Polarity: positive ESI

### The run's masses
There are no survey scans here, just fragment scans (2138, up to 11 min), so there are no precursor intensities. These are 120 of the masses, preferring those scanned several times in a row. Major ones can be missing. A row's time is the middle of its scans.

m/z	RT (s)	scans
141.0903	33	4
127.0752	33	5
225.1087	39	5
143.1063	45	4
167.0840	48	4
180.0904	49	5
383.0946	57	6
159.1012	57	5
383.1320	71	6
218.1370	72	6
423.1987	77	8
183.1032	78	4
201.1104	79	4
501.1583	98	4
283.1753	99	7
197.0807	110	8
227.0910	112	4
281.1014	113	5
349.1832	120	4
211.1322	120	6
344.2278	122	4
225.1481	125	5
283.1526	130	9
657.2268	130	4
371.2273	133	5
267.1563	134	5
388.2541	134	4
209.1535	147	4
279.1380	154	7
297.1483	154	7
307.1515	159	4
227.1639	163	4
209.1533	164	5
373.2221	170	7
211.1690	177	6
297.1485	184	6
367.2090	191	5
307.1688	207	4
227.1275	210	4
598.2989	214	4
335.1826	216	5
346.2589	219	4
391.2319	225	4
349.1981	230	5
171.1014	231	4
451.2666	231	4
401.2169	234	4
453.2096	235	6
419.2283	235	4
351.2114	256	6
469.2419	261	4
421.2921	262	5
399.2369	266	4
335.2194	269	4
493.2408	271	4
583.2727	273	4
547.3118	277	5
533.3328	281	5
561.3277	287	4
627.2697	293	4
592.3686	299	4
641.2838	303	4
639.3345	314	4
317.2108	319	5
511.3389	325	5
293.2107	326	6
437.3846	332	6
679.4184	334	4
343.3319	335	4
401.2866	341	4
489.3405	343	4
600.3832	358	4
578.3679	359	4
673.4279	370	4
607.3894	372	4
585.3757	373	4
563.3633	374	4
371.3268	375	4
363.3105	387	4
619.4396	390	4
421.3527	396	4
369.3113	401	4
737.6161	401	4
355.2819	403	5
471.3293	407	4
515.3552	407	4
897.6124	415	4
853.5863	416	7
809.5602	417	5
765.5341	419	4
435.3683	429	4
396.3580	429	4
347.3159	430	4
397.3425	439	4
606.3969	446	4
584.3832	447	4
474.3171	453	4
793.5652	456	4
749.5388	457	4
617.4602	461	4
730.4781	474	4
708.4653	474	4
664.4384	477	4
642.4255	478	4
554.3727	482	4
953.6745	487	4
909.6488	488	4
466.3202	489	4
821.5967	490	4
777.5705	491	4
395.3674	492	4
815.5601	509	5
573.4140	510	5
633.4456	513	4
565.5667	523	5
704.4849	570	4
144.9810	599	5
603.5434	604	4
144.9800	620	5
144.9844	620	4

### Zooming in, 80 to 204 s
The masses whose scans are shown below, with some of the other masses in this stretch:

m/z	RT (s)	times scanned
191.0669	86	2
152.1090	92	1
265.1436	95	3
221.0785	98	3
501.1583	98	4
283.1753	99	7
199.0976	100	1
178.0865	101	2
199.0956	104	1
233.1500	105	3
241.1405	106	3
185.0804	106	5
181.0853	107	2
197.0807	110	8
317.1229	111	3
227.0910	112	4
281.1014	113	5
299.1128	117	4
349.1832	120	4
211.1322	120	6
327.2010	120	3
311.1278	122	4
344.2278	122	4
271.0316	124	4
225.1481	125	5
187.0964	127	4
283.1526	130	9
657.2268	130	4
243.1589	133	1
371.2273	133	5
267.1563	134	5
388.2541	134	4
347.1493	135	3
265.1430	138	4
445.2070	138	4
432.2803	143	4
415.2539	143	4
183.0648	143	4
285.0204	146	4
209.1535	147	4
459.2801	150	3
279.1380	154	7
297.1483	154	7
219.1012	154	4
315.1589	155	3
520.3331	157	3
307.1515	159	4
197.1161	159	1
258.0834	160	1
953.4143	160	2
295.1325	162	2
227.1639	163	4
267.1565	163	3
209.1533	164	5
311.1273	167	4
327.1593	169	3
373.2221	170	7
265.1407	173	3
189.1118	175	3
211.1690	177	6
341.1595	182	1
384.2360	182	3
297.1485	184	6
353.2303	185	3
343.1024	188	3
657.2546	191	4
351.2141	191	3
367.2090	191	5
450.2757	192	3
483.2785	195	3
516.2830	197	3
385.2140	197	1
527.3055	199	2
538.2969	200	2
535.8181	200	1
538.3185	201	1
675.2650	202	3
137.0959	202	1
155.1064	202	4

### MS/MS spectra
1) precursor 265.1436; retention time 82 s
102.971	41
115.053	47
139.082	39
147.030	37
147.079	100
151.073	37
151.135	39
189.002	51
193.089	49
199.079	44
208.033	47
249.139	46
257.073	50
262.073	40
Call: Ion formula probably C15H21O4+. Some main peaks are unassigned, so the spectrum may be mixed.

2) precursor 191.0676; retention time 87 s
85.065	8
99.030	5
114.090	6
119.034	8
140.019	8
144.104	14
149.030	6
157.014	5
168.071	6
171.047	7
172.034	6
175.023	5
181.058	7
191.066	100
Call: Ion formula probably C9H12NaO3+. Another ion of the same compound would help confirm this.

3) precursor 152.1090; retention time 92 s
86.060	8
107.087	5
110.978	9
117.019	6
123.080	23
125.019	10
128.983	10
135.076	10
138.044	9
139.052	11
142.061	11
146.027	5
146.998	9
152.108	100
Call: Neutral losses: CH3NO to 107.087. Fragments with one fitting formula: 86.060 C4H8NO+. No confident formula. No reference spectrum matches.

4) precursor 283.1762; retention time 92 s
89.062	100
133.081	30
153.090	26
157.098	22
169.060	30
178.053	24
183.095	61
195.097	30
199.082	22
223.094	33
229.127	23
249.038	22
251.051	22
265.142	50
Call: The ion is C12H27O7+. A better scan would help confirm this.

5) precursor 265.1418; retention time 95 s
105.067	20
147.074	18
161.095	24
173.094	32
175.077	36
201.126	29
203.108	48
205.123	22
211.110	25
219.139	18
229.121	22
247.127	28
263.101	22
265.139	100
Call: Neutral losses: 2 H2O to 229.121, 3 H2O to 211.110, CH2O2 + H2O to 201.126. No confident formula. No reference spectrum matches.

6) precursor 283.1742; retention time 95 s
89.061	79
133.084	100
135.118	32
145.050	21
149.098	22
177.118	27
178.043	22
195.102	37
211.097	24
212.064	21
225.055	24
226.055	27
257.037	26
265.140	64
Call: The ion is C12H27O7+. A better scan would help confirm this.

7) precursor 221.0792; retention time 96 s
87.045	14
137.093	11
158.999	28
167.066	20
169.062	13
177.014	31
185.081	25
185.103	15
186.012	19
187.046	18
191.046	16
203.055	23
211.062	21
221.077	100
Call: Ion formula probably C10H14NaO4+. A better scan would help confirm this.

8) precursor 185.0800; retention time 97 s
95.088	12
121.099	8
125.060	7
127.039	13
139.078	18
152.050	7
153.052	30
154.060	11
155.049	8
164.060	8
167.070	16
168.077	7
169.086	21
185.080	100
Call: The ion is C9H13O4+. A better scan would help confirm this.

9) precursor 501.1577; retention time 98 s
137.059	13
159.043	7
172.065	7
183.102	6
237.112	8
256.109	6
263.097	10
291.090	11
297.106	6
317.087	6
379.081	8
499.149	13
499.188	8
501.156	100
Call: Ion formula probably C20H30NaO13+. A better scan would help confirm this.

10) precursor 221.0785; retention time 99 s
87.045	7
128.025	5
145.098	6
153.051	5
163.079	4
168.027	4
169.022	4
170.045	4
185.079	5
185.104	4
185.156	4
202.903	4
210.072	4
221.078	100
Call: Ion formula probably C10H14NaO4+.

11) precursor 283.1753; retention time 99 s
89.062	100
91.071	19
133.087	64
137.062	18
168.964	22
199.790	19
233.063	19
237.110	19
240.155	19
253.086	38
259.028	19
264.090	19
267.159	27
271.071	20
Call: The ion is C12H27O7+. A better scan would help confirm this.

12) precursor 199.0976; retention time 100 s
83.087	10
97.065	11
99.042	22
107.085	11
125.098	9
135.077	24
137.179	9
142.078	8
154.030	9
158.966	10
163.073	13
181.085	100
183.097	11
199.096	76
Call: Fragments with one fitting formula: 107.085 C8H11+, 97.065 C6H9O+. No confident formula. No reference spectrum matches.

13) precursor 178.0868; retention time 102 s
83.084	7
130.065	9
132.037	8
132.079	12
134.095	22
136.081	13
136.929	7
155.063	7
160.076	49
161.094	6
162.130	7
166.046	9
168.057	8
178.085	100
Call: The ion is C10H12NO2+. A better scan would help confirm this.

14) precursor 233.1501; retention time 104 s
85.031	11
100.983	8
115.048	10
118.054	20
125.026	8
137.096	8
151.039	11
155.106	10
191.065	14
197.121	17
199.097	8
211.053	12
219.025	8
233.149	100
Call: Fragments with one fitting formula: 155.106 C9H15O2+, 137.096 C9H13O+. No confident formula. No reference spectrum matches.

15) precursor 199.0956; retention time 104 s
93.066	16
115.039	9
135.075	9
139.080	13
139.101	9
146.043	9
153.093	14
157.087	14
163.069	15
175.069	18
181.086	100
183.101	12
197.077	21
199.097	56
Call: Ion formula probably C10H15O4+.

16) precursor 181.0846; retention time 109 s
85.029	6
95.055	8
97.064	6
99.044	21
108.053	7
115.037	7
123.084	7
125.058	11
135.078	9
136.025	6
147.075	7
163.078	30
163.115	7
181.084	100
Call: Neutral losses: CH2O2 to 135.078. No confident formula. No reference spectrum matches.

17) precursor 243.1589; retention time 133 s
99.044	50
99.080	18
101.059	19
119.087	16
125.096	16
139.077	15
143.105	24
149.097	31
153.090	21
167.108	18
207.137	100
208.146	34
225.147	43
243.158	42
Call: Ion formula probably C13H23O4+.

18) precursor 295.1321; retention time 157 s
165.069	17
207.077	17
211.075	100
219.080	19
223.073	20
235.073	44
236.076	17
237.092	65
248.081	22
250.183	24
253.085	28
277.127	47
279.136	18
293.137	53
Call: Ion formula probably C19H19O3+. Another ion of the same compound would help confirm this.

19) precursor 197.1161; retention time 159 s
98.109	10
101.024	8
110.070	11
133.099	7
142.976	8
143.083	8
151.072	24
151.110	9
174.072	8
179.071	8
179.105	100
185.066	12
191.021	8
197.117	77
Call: [M+H]+ of C11H16O3; best candidate, uncertain: Loliolide, CC1(C)CC(O)CC2(C)OC(=O)C=C12. A better scan would help confirm this.
Peaks:
- 101.024 = C4H5O3+ (C7H12 lost)
- 179.105 = C11H15O2+ (H2O lost)
- 197.117 = precursor
Ranked candidates for C11H16O3 [M+H]+:
- 0.53 Loliolide, CC1(C)CC(O)CC2(C)OC(=O)C=C12
- 0.47 not listed

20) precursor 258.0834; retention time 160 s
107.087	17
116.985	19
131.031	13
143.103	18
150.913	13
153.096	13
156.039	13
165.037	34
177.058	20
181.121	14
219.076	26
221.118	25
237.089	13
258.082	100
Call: No confident formula. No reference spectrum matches.

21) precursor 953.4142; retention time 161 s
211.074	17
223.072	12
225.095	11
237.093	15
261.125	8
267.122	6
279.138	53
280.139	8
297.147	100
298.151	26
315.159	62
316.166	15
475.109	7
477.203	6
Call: Ion formula probably C50H65O18+.
Peaks:
- 267.122 = C14H19O5+
- 279.138 = C19H19O2+
- 297.147 = C19H21O3+
- 315.159 = C19H23O4+
- 316.166 = C19H24O4+•
- 477.203 = C32H29O4+
Ranked candidates for C25H32O9 [2M+H]+:
- 0.24 OCC1OC(OC2CCc3ccc(O)c(c3)-c3cc(ccc3O)CCC(O)C2)C(O)C(O)C1O
- 0.76 not listed

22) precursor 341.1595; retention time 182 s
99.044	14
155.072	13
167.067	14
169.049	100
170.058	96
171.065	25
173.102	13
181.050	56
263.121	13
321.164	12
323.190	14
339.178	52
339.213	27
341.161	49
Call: Ion formula probably C17H25O7+. A better scan would help confirm this.

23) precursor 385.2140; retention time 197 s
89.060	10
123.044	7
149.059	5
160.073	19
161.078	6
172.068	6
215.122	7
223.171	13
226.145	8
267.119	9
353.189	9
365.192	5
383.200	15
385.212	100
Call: Fragments with one fitting formula: 123.044 C7H7O2+, 89.060 C4H9O2+. Commonly read as 89.060 (polyethylene glycol unit), though other structures fit. No confident formula. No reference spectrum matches.

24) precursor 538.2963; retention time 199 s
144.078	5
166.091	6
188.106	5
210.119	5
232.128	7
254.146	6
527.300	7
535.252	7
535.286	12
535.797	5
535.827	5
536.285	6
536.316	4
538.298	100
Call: Ion formula probably C26H45NNaO9+. Another ion of the same compound would help confirm this.

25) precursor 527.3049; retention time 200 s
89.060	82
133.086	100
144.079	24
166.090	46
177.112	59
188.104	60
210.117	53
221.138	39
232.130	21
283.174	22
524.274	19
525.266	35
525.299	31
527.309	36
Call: Ion formula probably C24H47O12+. A better scan would help confirm this.
Peaks:
- 89.060 = C4H9O2+
- 133.086 = C6H13O3+
- 177.112 = C8H17O4+
- 221.138 = C10H21O5+
- 283.174 = C12H27O7+
- 527.309 = precursor

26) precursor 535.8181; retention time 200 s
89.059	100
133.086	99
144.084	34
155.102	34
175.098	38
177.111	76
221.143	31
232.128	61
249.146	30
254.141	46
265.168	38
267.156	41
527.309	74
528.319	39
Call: Fragments with one fitting formula: 133.086 C6H13O3+, 89.059 C4H9O2+. Commonly read as 133.086 (polyethylene glycol unit), 89.059 (polyethylene glycol unit), though other structures fit. No confident formula. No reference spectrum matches.

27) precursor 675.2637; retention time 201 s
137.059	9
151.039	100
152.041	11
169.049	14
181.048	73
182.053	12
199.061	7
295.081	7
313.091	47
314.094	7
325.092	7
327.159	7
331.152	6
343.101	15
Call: Tentatively COc1cc(CC(CO)C(CO)Cc2ccc(OC3OC(COC(=O)c4ccc(O)c(OC)c4)C(O)C(O)C3O)c(OC)c2)ccc1O or a related isomer (C34H42O14, [M+H]+). Likely class: Lignan glycosides.
Peaks:
- 137.059 = C8H9O2+
- 151.039 = C8H7O3+
- 169.049 = C8H9O4+
- 181.048 = C9H9O4+
- 199.061 = C9H11O5+
- 295.081 = C14H15O7+
- 313.091 = C14H17O8+
- 325.092 = C15H17O8+
- 327.159 = C20H23O4+
- 331.152 = C19H23O5+
- 343.101 = C15H19O9+

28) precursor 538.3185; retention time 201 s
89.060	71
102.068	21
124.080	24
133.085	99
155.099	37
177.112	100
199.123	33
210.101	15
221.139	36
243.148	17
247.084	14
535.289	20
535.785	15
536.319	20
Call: Fragments with one fitting formula: 89.060 C4H9O2+. Commonly read as 89.060 (polyethylene glycol unit), though other structures fit. No confident formula. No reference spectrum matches.

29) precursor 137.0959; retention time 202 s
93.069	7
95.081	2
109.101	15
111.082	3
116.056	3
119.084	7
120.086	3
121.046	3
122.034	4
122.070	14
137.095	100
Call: The ion is C9H13O+. A better scan would help confirm this.

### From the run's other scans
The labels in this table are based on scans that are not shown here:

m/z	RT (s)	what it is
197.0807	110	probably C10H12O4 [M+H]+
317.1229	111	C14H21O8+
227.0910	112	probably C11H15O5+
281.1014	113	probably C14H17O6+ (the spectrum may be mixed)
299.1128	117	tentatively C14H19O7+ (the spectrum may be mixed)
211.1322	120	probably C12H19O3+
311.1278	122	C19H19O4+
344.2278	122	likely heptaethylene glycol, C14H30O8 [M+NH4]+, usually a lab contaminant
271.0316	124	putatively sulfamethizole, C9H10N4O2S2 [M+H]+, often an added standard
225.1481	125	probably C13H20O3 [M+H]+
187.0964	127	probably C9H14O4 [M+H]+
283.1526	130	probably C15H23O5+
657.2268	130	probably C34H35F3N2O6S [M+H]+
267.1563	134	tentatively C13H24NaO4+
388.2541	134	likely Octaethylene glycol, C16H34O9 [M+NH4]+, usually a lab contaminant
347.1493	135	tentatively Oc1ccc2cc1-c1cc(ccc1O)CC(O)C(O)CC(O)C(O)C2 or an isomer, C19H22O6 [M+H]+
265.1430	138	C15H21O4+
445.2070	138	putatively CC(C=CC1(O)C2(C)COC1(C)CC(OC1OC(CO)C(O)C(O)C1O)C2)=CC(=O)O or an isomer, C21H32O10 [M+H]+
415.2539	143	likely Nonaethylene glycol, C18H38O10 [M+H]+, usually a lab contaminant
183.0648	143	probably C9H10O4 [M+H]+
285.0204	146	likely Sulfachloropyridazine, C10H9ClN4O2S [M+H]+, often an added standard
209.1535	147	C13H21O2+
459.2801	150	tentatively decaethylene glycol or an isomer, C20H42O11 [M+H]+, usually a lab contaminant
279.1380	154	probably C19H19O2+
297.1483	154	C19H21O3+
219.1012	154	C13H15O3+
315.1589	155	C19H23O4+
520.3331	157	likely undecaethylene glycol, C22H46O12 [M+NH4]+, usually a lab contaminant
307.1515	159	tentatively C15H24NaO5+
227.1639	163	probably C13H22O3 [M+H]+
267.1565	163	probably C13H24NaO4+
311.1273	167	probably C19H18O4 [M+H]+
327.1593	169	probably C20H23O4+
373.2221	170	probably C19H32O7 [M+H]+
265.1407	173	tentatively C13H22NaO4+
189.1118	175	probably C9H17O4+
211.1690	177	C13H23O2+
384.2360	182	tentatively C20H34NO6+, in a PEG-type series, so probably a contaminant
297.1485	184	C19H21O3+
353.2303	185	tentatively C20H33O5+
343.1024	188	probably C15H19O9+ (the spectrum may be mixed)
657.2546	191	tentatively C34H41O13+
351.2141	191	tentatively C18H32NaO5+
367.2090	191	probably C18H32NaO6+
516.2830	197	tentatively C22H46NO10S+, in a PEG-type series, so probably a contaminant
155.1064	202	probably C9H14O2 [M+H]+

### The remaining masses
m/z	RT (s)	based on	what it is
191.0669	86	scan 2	tentatively C9H12NaO3+
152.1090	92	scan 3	not assigned
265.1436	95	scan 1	tentatively C15H21O4+ (the spectrum may be mixed)
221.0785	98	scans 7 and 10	tentatively C10H14NaO4+
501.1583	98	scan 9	tentatively C20H30NaO13+
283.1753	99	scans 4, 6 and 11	probably C12H27O7+, in a PEG-type series, so probably a contaminant
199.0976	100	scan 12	not assigned
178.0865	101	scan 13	probably C10H12NO2+
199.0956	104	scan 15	tentatively C10H15O4+
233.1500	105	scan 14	not assigned
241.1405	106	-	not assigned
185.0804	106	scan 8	probably C9H13O4+
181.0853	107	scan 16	not assigned
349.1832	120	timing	probably [M+Na]+ of the molecule that gives 344.2278 (likely heptaethylene glycol), usually a lab contaminant
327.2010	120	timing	probably [M+H]+ of the molecule that gives 344.2278 (likely heptaethylene glycol), usually a lab contaminant
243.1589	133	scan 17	tentatively C13H23O4+
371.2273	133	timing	probably [M+H]+ of the molecule that gives 388.2541 (likely Octaethylene glycol), usually a lab contaminant
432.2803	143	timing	probably [M+NH4]+ of the molecule that gives 415.2539 (likely Nonaethylene glycol), usually a lab contaminant
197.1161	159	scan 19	tentatively Loliolide, C11H16O3 [M+H]+
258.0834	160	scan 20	not assigned
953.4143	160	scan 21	tentatively C50H65O18+
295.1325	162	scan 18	tentatively C19H19O3+
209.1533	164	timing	probably [M+H-H2O]+ of the molecule that gives 227.1639 (C13H22O3)
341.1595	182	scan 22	tentatively C17H25O7+
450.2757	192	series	probably a PEG-type polymer or detergent, one of a series with steps of C2H4O
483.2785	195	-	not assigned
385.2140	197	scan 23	not assigned
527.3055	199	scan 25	tentatively C24H47O12+
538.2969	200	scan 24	tentatively C26H45NNaO9+, in a PEG-type series, so probably a contaminant
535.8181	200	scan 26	not assigned
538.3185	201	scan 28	not assigned
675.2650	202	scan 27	tentatively COc1cc(CC(CO)C(CO)Cc2ccc(OC3OC(COC(=O)c4ccc(O)c(OC)c4)C(O)C(O)C3O)c(OC)c2)ccc1O or an isomer, C34H42O14 [M+H]+
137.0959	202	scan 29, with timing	probably [M+H-H2O]+ of the molecule that gives 155.1064 (C9H14O2)

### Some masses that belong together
- At 122 s, 3 masses probably come from one molecule, likely heptaethylene glycol (C14H30O8), usually a lab contaminant: 344.2278 [M+NH4]+, 327.2010 [M+H]+ and 349.1832 [M+Na]+.
- At 134 s, 2 masses probably come from one molecule, likely Octaethylene glycol (C16H34O9), usually a lab contaminant: 388.2541 [M+NH4]+ and 371.2273 [M+H]+.
- At 143 s, 2 masses probably come from one molecule, likely Nonaethylene glycol (C18H38O10), usually a lab contaminant: 415.2539 [M+H]+ and 432.2803 [M+NH4]+.
- At 163 s, 2 masses probably come from one molecule, C13H22O3: 227.1639 [M+H]+ and 209.1533 [M+H-H2O]+.
- At 202 s, 2 masses probably come from one molecule, C9H14O2: 155.1064 [M+H]+ and 137.0959 [M+H-H2O]+.